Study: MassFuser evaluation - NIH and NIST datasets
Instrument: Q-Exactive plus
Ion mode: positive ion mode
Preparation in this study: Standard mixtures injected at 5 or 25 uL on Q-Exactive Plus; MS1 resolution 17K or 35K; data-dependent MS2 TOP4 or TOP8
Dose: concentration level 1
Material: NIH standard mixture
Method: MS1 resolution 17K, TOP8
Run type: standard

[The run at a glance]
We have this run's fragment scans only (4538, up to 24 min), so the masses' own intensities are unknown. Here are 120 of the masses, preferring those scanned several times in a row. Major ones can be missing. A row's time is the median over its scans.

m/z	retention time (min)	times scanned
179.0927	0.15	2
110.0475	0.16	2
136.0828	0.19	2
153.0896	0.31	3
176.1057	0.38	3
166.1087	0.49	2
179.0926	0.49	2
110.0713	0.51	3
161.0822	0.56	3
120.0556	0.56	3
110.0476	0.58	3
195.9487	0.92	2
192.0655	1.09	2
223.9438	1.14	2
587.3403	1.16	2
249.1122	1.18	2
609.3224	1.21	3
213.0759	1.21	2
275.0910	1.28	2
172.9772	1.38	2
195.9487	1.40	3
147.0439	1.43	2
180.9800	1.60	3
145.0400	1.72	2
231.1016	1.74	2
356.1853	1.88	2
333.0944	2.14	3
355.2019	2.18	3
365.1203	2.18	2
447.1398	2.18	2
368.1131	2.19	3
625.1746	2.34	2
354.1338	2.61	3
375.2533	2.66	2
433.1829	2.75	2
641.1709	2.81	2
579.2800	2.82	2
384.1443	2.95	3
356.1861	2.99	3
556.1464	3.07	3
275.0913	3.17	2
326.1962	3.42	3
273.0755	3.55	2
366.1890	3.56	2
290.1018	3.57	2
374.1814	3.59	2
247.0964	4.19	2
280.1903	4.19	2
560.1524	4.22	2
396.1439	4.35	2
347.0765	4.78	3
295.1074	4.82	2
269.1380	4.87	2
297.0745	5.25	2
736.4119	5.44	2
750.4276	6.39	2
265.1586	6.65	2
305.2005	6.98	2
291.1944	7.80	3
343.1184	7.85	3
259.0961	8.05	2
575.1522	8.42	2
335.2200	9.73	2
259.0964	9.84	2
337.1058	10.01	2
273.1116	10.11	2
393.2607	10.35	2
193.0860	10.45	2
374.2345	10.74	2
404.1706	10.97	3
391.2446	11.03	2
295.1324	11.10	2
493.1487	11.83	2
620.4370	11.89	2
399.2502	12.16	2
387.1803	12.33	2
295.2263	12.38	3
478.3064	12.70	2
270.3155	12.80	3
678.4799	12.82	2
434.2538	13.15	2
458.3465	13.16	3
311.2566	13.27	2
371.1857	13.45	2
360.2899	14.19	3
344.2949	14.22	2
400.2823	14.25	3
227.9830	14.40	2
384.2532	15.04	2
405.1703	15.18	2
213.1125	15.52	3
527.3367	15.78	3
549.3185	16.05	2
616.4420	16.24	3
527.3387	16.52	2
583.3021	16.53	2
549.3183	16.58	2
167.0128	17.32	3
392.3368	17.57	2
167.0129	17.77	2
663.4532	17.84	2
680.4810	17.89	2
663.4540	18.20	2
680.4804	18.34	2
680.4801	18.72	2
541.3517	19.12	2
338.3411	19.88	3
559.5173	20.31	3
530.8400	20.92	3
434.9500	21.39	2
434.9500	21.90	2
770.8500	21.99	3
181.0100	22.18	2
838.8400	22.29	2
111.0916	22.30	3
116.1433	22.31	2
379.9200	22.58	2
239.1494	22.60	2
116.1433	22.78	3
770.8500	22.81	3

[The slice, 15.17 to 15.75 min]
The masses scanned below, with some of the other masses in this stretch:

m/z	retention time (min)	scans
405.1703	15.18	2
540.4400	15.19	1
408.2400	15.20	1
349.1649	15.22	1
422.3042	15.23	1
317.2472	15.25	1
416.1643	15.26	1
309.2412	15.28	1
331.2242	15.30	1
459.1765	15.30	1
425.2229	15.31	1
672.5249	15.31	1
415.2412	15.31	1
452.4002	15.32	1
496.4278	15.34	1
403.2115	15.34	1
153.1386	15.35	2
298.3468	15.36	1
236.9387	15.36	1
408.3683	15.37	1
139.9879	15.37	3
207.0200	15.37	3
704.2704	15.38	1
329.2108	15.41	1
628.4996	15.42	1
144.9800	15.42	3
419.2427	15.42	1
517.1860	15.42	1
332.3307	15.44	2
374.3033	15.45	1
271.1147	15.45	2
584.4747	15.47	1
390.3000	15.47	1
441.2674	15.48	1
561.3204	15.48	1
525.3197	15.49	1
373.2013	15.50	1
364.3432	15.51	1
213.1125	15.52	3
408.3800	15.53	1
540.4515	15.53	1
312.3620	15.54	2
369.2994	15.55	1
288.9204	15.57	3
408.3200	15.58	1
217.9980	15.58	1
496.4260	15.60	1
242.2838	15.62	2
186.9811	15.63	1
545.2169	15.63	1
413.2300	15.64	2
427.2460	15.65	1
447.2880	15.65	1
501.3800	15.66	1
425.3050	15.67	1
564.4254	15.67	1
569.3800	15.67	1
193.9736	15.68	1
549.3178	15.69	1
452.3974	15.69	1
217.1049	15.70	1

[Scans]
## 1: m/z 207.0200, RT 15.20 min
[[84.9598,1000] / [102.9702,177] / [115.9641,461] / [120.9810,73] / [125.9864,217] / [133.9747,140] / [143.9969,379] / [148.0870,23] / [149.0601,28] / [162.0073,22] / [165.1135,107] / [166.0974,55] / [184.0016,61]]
Reads as inorganic or metal-containing ion. Confidence 0.80.

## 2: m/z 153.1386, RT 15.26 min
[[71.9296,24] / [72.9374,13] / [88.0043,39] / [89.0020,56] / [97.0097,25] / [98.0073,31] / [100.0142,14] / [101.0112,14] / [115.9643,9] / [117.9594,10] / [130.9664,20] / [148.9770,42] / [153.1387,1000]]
Best ion formula, uncertain: C9H17N2+. Another ion of the same compound would help confirm this.

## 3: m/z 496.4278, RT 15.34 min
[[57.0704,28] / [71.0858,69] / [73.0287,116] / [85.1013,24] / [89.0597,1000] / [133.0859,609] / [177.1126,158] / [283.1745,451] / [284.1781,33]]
Low-mass fragments fit 133.0859 C6H13O3+, 89.0597 C4H9O2+, 73.0287 C3H5O2+, 71.0858 C5H11+. Often a marker: 133.0859 (polyethylene glycol unit), 89.0597 (polyethylene glycol unit); isomers are possible.

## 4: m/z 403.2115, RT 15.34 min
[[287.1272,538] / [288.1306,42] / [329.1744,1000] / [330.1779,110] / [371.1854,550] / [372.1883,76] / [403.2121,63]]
Tentatively CCCC(CC(=O)OC)c1c2c(c(O)c3c1OC(C)C(C)C3=O)C=CC(C)(C)O2 or a related isomer (C23H30O6, [M+H]+). Confidence 0.53. Class: Benzopyrans.
Candidates for C23H30O6 [M+H]+, with the chance of each:
CCCC(CC(=O)OC)c1c2c(c(O)c3c1OC(C)C(C)C3=O)C=CC(C)(C)O2: 36%
CCCC(CC(=O)OC)c1c(O)c2c(c3c1OC(C)(C)C=C3)OC(C)C(C)C2=O: 27%
something else: 37%
Fragment ions:
403.2121: C23H31O6+ precursor
371.1854: C22H27O5+ (loss of CH4O)
329.1744: C20H25O4+ (loss of C3H6O2)
287.1272: C17H19O4+

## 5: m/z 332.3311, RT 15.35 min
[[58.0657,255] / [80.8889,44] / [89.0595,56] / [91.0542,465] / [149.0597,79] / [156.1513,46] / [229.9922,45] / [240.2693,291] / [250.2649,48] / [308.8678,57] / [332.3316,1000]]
[M]+ of C23H42N: Benzyl-dimethyl-tetradecylammonium, CCCCCCCCCCCCCC[N+](C)(C)Cc1ccccc1, or an isomer much like it. Confidence 0.93. Class: Benzene and substituted derivatives.
Fragment ions:
332.3316: C23H42N+ precursor
240.2693: C16H34N+ (loss of C7H8)
91.0542: C7H7+
58.0657: C3H8N+

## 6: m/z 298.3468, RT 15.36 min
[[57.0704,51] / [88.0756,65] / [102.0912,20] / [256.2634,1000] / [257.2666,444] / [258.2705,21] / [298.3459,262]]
Best ion formula, uncertain: C20H44N+. Much of the strong signal is not assigned to this ion.

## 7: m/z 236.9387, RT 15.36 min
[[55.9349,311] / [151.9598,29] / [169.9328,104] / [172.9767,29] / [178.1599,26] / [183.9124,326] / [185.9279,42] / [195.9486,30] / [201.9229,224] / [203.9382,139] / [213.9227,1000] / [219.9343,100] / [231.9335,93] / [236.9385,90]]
Reads as inorganic or metal-containing ion. Confidence 0.80.

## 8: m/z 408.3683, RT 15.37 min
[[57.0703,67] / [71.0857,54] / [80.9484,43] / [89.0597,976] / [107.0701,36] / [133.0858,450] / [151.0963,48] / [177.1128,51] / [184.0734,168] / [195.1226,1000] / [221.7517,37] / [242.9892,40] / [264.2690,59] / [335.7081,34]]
Tentatively 2-[2-[2-(2-tetradecoxyethoxy)ethoxy]ethoxy]ethanol, CCCCCCCCCCCCCCOCCOCCOCCOCCO or a related isomer (C22H46O5, [M+NH4]+). Confidence 0.63. Class: Organooxygen compounds.
Fragment ions:
195.1226: C8H19O5+
151.0963: C6H15O4+
71.0857: C5H11+
57.0703: C4H9+

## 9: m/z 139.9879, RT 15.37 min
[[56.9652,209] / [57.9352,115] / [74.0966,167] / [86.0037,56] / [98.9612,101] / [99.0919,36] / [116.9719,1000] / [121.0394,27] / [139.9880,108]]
Reads as nickel adduct ion (NiC4H6N2+). Confidence 0.60.

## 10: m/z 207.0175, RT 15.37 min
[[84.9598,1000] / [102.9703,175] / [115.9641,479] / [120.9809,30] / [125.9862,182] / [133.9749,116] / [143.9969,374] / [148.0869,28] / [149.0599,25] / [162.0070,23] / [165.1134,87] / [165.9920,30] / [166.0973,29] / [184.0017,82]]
Reads as inorganic or metal-containing ion. Confidence 0.80.

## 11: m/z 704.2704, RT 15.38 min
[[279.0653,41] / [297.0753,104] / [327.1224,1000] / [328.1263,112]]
Formula candidates: C38H42NO12+, score 0.44.

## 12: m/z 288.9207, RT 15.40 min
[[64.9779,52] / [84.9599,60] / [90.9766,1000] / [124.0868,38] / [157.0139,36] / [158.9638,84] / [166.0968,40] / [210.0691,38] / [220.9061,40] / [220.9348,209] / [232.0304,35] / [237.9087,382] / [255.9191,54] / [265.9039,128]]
Reads as inorganic or metal-containing ion. Confidence 0.80.

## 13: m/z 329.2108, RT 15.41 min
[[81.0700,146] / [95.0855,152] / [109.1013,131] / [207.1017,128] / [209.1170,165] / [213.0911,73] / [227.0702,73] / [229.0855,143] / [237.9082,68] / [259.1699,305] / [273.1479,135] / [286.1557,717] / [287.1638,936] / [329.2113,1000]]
Ion formula C21H29O3+; adduct and structure open. Confidence 0.99.
Candidates for C21H28O3 [M+H]+, with the chance of each:
C=C(C)C1CCC(C)=CC1C1=C(O)C(=O)C(CCCCC)=CC1=O: 20%
CCCCCc1cc(O)c2c(c1O)OC(C)(C)C1=C2C=C(C)CC1 (in silico): 6%
something else: 74%
Fragment ions:
329.2113: C21H29O3+ precursor
287.1638: C18H23O3+ (loss of C3H6)
286.1557: C18H22O3+•
273.1479: C17H21O3+ (loss of C4H8)
259.1699: C17H23O2+ (loss of C4H6O)
229.0855: C14H13O3+
213.0911: C14H13O2+
209.1170: C12H17O3+
207.1017: C12H15O3+
109.1013: C8H13+
95.0855: C7H11+
81.0700: C6H9+

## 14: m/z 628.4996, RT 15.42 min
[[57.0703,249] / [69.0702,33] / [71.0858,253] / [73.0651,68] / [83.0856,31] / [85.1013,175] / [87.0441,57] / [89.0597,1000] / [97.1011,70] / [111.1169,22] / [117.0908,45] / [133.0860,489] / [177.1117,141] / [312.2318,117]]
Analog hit: Polidocanol | CCCCCCCCCCCCOCCOCCOCCOCCOCCOCCOCCOCCOCCO | [M+NH4]+ | delta +28.0313 | +C2H4. Likely C32H66O10, observed as [M+NH4]+. Probably C2H4 more (chain two carbons longer, or two methyls); the site is not known. The formula is firmer than the structure.
Fragment ions:
177.1117: C8H17O4+
133.0860: C6H13O3+
117.0908: C6H13O2+
111.1169: C8H15+
97.1011: C7H13+
89.0597: C4H9O2+
87.0441: C4H7O2+
85.1013: C6H13+
83.0856: C6H11+
73.0651: C4H9O+
71.0858: C5H11+
69.0702: C5H9+
57.0703: C4H9+

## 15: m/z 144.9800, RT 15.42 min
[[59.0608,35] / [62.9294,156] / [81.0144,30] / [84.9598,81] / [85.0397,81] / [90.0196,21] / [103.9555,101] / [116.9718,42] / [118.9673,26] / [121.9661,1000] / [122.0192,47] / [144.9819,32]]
Reads as inorganic or metal-containing ion. This scan alone may not settle the call. Confidence 0.78.

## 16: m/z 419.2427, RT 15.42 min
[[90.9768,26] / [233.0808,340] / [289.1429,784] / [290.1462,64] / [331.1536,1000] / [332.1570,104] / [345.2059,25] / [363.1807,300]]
C24H35O6+; most likely C24H34O6 as [M+H]+. No structure assigned. Confidence 0.92. Class: Benzopyrans.
Fragment ions:
363.1807: C20H27O6+ (loss of C4H8)
331.1536: C19H23O5+ (loss of C5H12O)
289.1429: C17H21O4+
233.0808: C13H13O4+

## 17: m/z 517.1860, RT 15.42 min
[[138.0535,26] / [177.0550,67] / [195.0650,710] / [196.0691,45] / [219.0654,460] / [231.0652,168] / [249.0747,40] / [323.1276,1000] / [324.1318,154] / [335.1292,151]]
[M+H]+ of C30H28O8; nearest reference CC(=O)c1c(O)c(C)c(O)c(Cc2c(O)c3c(c(C(=O)C=Cc4ccccc4)c2O)OC(C)(C)C=C3)c1O, or a close isomer. (Diarylheptanoids).
Fragment ions:
335.1292: C21H19O4+
323.1276: C20H19O4+
249.0747: C13H13O5+
231.0652: C13H11O4+
219.0654: C12H11O4+
195.0650: C10H11O4+
177.0550: C10H9O3+

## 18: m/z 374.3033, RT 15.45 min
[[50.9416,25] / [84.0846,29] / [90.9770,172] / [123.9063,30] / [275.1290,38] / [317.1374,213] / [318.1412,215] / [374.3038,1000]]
Ion formula C22H41NNaO2+; adduct and structure open. Another ion of the same compound would help confirm this.

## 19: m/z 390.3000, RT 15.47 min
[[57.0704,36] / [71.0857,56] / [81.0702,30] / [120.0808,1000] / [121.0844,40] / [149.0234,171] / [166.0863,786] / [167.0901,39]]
[M+H]+ of C24H39NO3; probably Phe-C15:0, CCCCCCCCCCCCCCC(=O)NC(Cc1ccccc1)C(=O)O or a near isomer. Confidence 0.82. Class: Carboxylic acids and derivatives.
Candidates for C24H39NO3 [M+H]+, with the chance of each:
Phe-C15:0, CCCCCCCCCCCCCCC(=O)NC(Cc1ccccc1)C(=O)O: 29%
something else: 71%
Fragment ions:
166.0863: C9H12NO2+
149.0234: C8H5O3+
120.0808: C8H10N+
71.0857: C5H11+

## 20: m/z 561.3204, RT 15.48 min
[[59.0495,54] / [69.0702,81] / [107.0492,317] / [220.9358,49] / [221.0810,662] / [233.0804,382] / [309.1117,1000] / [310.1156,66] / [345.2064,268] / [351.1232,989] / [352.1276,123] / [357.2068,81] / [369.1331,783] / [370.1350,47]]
C35H45O6+; most likely C35H44O6 as [M+H]+. No structure assigned. Confidence 0.99. Class: Phenylpropanoic acids.
Candidates for C35H44O6 [M+H]+, with the chance of each:
Brasiliensophyllic acid b, C=C(C)C1CC(CC2(CC=C(C)C)C(=O)C3=C(OC(C)C(C)C3=O)C(C(CC(=O)O)c3ccccc3)=C2O)C1(C)C: 29%
C=C(C)C(CC=C(C)C)CC1(CC=C(C)C)C(=O)C(C(CC(=O)O)c2ccccc2)=C(O)C2=C1OC(C)C(C)C2=O: 22%
something else: 49%
Fragment ions:
369.1331: C21H21O6+
357.2068: C22H29O4+
351.1232: C21H19O5+
345.2064: C21H29O4+
309.1117: C19H17O4+
233.0804: C13H13O4+
221.0810: C12H13O4+
107.0492: C7H7O+
69.0702: C5H9+
59.0495: C3H7O+

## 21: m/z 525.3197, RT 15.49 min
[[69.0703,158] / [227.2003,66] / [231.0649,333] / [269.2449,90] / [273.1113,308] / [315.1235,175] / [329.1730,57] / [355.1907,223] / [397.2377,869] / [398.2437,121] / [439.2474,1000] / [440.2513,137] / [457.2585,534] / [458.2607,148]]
C32H45O6+; most likely C32H44O6 as [M+H]+. No structure assigned. Confidence 0.98.
Fragment ions:
457.2585: C27H37O6+ (loss of C5H8)
439.2474: C27H35O5+ (loss of C5H10O)
397.2377: C25H33O4+
355.1907: C22H27O4+
315.1235: C18H19O5+
273.1113: C16H17O4+
231.0649: C13H11O4+
227.2003: C14H27O2+
69.0703: C5H9+

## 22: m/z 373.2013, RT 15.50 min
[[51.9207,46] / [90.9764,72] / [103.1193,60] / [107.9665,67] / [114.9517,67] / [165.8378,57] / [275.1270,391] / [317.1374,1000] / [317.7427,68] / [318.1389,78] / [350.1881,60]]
Formula candidates: C22H29O5+, score 0.54. Assuming C22H29O5+: fragment formulas: 317.1374 C18H21O5+, 275.1270 C16H19O4+.

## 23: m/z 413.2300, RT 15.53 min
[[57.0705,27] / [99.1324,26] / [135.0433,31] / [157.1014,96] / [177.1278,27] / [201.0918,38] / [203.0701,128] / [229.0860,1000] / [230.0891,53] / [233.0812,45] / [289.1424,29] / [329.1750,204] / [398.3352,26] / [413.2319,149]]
Low-mass fragments fit 157.1014 C12H13+. Formula candidates: C23H34NaO5+, score 0.12.

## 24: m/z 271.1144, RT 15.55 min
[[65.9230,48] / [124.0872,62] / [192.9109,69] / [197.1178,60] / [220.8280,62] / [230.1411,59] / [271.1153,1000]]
Reads as inorganic or metal-containing ion. This scan alone may not settle the call. Confidence 0.70.

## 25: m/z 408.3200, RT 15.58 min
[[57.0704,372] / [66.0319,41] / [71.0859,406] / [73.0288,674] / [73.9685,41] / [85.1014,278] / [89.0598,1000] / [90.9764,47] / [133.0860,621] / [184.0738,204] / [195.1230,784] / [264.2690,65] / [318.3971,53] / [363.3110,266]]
Low-mass fragments fit 133.0860 C6H13O3+, 89.0598 C4H9O2+, 85.1014 C6H13+, 73.0288 C3H5O2+, 71.0859 C5H11+, 57.0704 C4H9+. Often a marker: 133.0860 (polyethylene glycol unit), 89.0598 (polyethylene glycol unit); isomers are possible.

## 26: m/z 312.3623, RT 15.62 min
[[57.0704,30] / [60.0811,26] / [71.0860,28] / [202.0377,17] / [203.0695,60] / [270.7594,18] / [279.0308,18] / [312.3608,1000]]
Best ion formula, uncertain: C21H46N+.

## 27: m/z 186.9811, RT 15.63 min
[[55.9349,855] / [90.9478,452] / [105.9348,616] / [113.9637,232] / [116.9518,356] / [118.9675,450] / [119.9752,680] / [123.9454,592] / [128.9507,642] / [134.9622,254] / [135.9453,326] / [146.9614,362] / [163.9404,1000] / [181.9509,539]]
Reads as inorganic or metal-containing ion. Confidence 0.80.

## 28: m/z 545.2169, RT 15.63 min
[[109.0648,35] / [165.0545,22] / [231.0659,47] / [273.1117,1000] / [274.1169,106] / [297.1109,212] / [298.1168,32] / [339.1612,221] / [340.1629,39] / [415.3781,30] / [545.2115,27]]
Best ion formula, uncertain: C32H33O8+. Confidence 0.89.
Fragment ions:
545.2115: C32H33O8+ precursor
297.1109: C18H17O4+
273.1117: C16H17O4+
231.0659: C13H11O4+

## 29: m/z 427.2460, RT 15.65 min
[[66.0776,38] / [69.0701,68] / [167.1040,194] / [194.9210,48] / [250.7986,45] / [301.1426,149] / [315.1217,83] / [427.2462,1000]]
Best ion formula, uncertain: C24H36NaO5+. Confidence 0.72.
Fragment ions:
427.2462: C24H36NaO5+ precursor
315.1217: C16H20NaO5+
167.1040: C8H16NaO2+
69.0701: C5H9+

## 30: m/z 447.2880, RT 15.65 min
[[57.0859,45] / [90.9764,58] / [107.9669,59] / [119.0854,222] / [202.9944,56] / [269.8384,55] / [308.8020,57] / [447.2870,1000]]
Best ion formula, uncertain: C28H40NaO3+. Another ion of the same compound would help confirm this.

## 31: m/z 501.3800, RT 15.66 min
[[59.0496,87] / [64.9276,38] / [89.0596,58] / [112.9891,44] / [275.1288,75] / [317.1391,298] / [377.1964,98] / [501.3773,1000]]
Low-mass fragments fit 89.0596 C4H9O2+, 59.0496 C3H7O+. Often a marker: 89.0596 (polyethylene glycol unit); isomers are possible.

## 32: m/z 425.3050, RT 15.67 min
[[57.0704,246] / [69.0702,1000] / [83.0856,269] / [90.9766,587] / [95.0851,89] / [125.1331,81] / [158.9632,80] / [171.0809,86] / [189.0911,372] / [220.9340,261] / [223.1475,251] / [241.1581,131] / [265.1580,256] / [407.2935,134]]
Ion formula C28H41O3+; adduct and structure open. Confidence 0.92.
Fragment ions:
407.2935: C28H39O2+ (loss of H2O)
265.1580: C19H21O+
241.1581: C17H21O+
223.1475: C17H19+
189.0911: C12H13O2+
171.0809: C12H11O+
125.1331: C9H17+
95.0851: C7H11+
83.0856: C6H11+
69.0702: C5H9+
57.0704: C4H9+

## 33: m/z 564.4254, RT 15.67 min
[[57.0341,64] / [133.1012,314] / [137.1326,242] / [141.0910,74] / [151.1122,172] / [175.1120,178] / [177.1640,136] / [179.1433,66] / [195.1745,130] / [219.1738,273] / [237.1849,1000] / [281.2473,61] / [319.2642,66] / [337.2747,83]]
Ion formula C33H58NO6+; adduct and structure open. Confidence 0.93.
Fragment ions:
337.2747: C21H37O3+
319.2642: C21H35O2+
281.2473: C18H33O2+
237.1849: C15H25O2+
219.1738: C15H23O+
195.1745: C13H23O+
179.1433: C12H19O+
177.1640: C13H21+
175.1120: C12H15O+
151.1122: C10H15O+
141.0910: C8H13O2+
137.1326: C10H17+
133.1012: C10H13+
57.0341: C3H5O+

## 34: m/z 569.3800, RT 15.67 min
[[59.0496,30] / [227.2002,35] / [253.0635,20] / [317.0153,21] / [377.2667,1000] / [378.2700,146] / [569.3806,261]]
Ion formula C33H54NaO6+; adduct and structure open. Another ion of the same compound would help confirm this. Confidence 0.91.
Fragment ions:
569.3806: C33H54NaO6+ precursor
377.2667: C21H38NaO4+

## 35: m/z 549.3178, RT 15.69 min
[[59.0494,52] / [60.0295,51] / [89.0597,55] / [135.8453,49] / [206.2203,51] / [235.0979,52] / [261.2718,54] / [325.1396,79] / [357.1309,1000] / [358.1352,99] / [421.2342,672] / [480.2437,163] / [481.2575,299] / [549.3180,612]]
Tentatively C=C(C)C(CC=C(C)C)CC1(CC=C(C)C)C(=O)C2=C(OC(C)C(C)C2=O)C(C(CCC)CC(=O)O)=C1O or a related isomer (C32H46O6, [M+Na]+). Confidence 0.52.
Candidates for C32H46O6 [M+Na]+, with the chance of each:
C=C(C)C(CC=C(C)C)CC1(CC=C(C)C)C(=O)C2=C(OC(C)C(C)C2=O)C(C(CCC)CC(=O)O)=C1O: 14%
C=C(C)CCC1(CC2CC(C(=C)C)C2(C)C)C(=O)C2=C(OC(C)C(C)C2=O)C(C(CCC)CC(=O)O)=C1O: 14%
C=C(C)C1C(CC2(CC=C(C)C)C(=O)C(C(CCC)CC(=O)O)=C3OC(C)(C)CC(=O)C3=C2O)CC1(C)C: 7%
C=C(C)CCC(CC1(CC=C(C)C)C(=O)C(C(CCC)CC(=O)O)=C(O)C2=C1OC(C)C(C)C2=O)C(=C)C: 6%
something else: 59%
Fragment ions:
549.3180: C32H46NaO6+ precursor
421.2342: C25H34NaO4+
357.1309: C18H22NaO6+
325.1396: C18H22NaO4+
59.0494: C3H7O+

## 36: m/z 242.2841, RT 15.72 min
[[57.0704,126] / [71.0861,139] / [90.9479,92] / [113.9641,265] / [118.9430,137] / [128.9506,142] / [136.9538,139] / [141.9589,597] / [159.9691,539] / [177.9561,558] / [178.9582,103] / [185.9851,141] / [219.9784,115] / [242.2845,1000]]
Best ion formula, uncertain: C16H36N+. Much of the strong signal is not assigned to this ion.

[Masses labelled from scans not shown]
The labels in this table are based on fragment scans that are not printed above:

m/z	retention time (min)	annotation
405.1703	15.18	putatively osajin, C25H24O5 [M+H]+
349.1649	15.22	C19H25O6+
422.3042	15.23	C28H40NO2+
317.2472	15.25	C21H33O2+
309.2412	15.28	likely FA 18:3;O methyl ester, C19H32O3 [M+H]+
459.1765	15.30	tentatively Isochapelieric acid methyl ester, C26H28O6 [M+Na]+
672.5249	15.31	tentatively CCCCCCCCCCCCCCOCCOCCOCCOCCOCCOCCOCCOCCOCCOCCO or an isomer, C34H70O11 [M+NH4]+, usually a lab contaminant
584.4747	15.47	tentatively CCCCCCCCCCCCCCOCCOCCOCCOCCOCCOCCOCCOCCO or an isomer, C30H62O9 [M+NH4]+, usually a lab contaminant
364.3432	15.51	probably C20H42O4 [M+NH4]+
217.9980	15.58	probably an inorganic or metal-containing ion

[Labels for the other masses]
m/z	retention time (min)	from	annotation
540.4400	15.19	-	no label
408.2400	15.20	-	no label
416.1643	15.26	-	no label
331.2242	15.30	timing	probably [M+Na]+ of the molecule that gives 309.2412 (likely FA 18:3;O methyl ester)
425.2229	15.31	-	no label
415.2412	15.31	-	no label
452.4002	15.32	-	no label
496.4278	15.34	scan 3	no label
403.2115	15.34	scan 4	tentatively CCCC(CC(=O)OC)c1c2c(c(O)c3c1OC(C)C(C)C3=O)C=CC(C)(C)O2 or an isomer, C23H30O6 [M+H]+
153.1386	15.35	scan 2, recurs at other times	tentatively C9H17N2+ (perhaps background, or a peak's tail)
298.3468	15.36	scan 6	tentatively C20H44N+ (the spectrum may be mixed)
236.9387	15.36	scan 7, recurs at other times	probably an inorganic or metal-containing ion (perhaps background, or a peak's tail)
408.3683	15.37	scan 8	tentatively 2-[2-[2-(2-tetradecoxyethoxy)ethoxy]ethoxy]ethanol or an isomer, C22H46O5 [M+NH4]+, usually a lab contaminant
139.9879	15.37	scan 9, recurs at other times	probably a nickel adduct ion (perhaps background, or a peak's tail)
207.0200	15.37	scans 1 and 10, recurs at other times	probably an inorganic or metal-containing ion (perhaps background, or a peak's tail)
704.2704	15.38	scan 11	no label
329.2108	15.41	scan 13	C21H29O3+
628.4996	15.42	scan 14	probably C32H66O10 [M+NH4]+
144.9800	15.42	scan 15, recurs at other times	probably an inorganic or metal-containing ion (perhaps background, or a peak's tail)
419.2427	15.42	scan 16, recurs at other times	probably C24H34O6 [M+H]+ (perhaps background, or a peak's tail)
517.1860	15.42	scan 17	tentatively CC(=O)c1c(O)c(C)c(O)c(Cc2c(O)c3c(c(C(=O)C=Cc4ccccc4)c2O)OC(C)(C)C=C3)c1O or an isomer, C30H28O8 [M+H]+
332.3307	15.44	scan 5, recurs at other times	Benzyl-dimethyl-tetradecylammonium or an isomer, C23H42N [M]+, usually a lab contaminant (perhaps background, or a peak's tail)
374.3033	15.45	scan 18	probably C22H41NNaO2+
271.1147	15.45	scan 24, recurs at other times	probably an inorganic or metal-containing ion (perhaps background, or a peak's tail)
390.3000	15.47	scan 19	likely Phe-C15:0 or an isomer, C24H39NO3 [M+H]+
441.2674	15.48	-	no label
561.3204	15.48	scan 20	probably C35H44O6 [M+H]+
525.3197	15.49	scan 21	probably C32H44O6 [M+H]+
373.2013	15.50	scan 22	no label
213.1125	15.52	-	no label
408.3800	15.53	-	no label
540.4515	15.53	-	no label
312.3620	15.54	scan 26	tentatively C21H46N+
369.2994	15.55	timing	probably [M+Na]+ of the molecule that gives 364.3432 (C20H42O4)
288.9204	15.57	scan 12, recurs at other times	probably an inorganic or metal-containing ion (perhaps background, or a peak's tail)
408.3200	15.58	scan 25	no label
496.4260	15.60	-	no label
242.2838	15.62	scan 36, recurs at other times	tentatively C16H36N+ (the spectrum may be mixed) (perhaps background, or a peak's tail)
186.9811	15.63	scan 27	probably an inorganic or metal-containing ion
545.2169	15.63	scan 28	tentatively C32H33O8+
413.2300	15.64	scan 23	no label
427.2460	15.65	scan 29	tentatively C24H36NaO5+
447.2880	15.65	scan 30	tentatively C28H40NaO3+
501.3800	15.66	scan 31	no label
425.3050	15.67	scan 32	C28H41O3+
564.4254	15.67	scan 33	C33H58NO6+
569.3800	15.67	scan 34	probably C33H54NaO6+
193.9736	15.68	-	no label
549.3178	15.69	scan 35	tentatively C=C(C)C(CC=C(C)C)CC1(CC=C(C)C)C(=O)C2=C(OC(C)C(C)C2=O)C(C(CCC)CC(=O)O)=C1O or an isomer, C32H46O6 [M+Na]+
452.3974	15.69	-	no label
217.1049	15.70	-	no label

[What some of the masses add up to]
- At 15.28 min, 2 masses probably come from one molecule, likely FA 18:3;O methyl ester (C19H32O3): 309.2412 [M+H]+ and 331.2242 [M+Na]+.
- At 15.51 min, 2 masses probably come from one molecule, C20H42O4: 364.3432 [M+NH4]+ and 369.2994 [M+Na]+.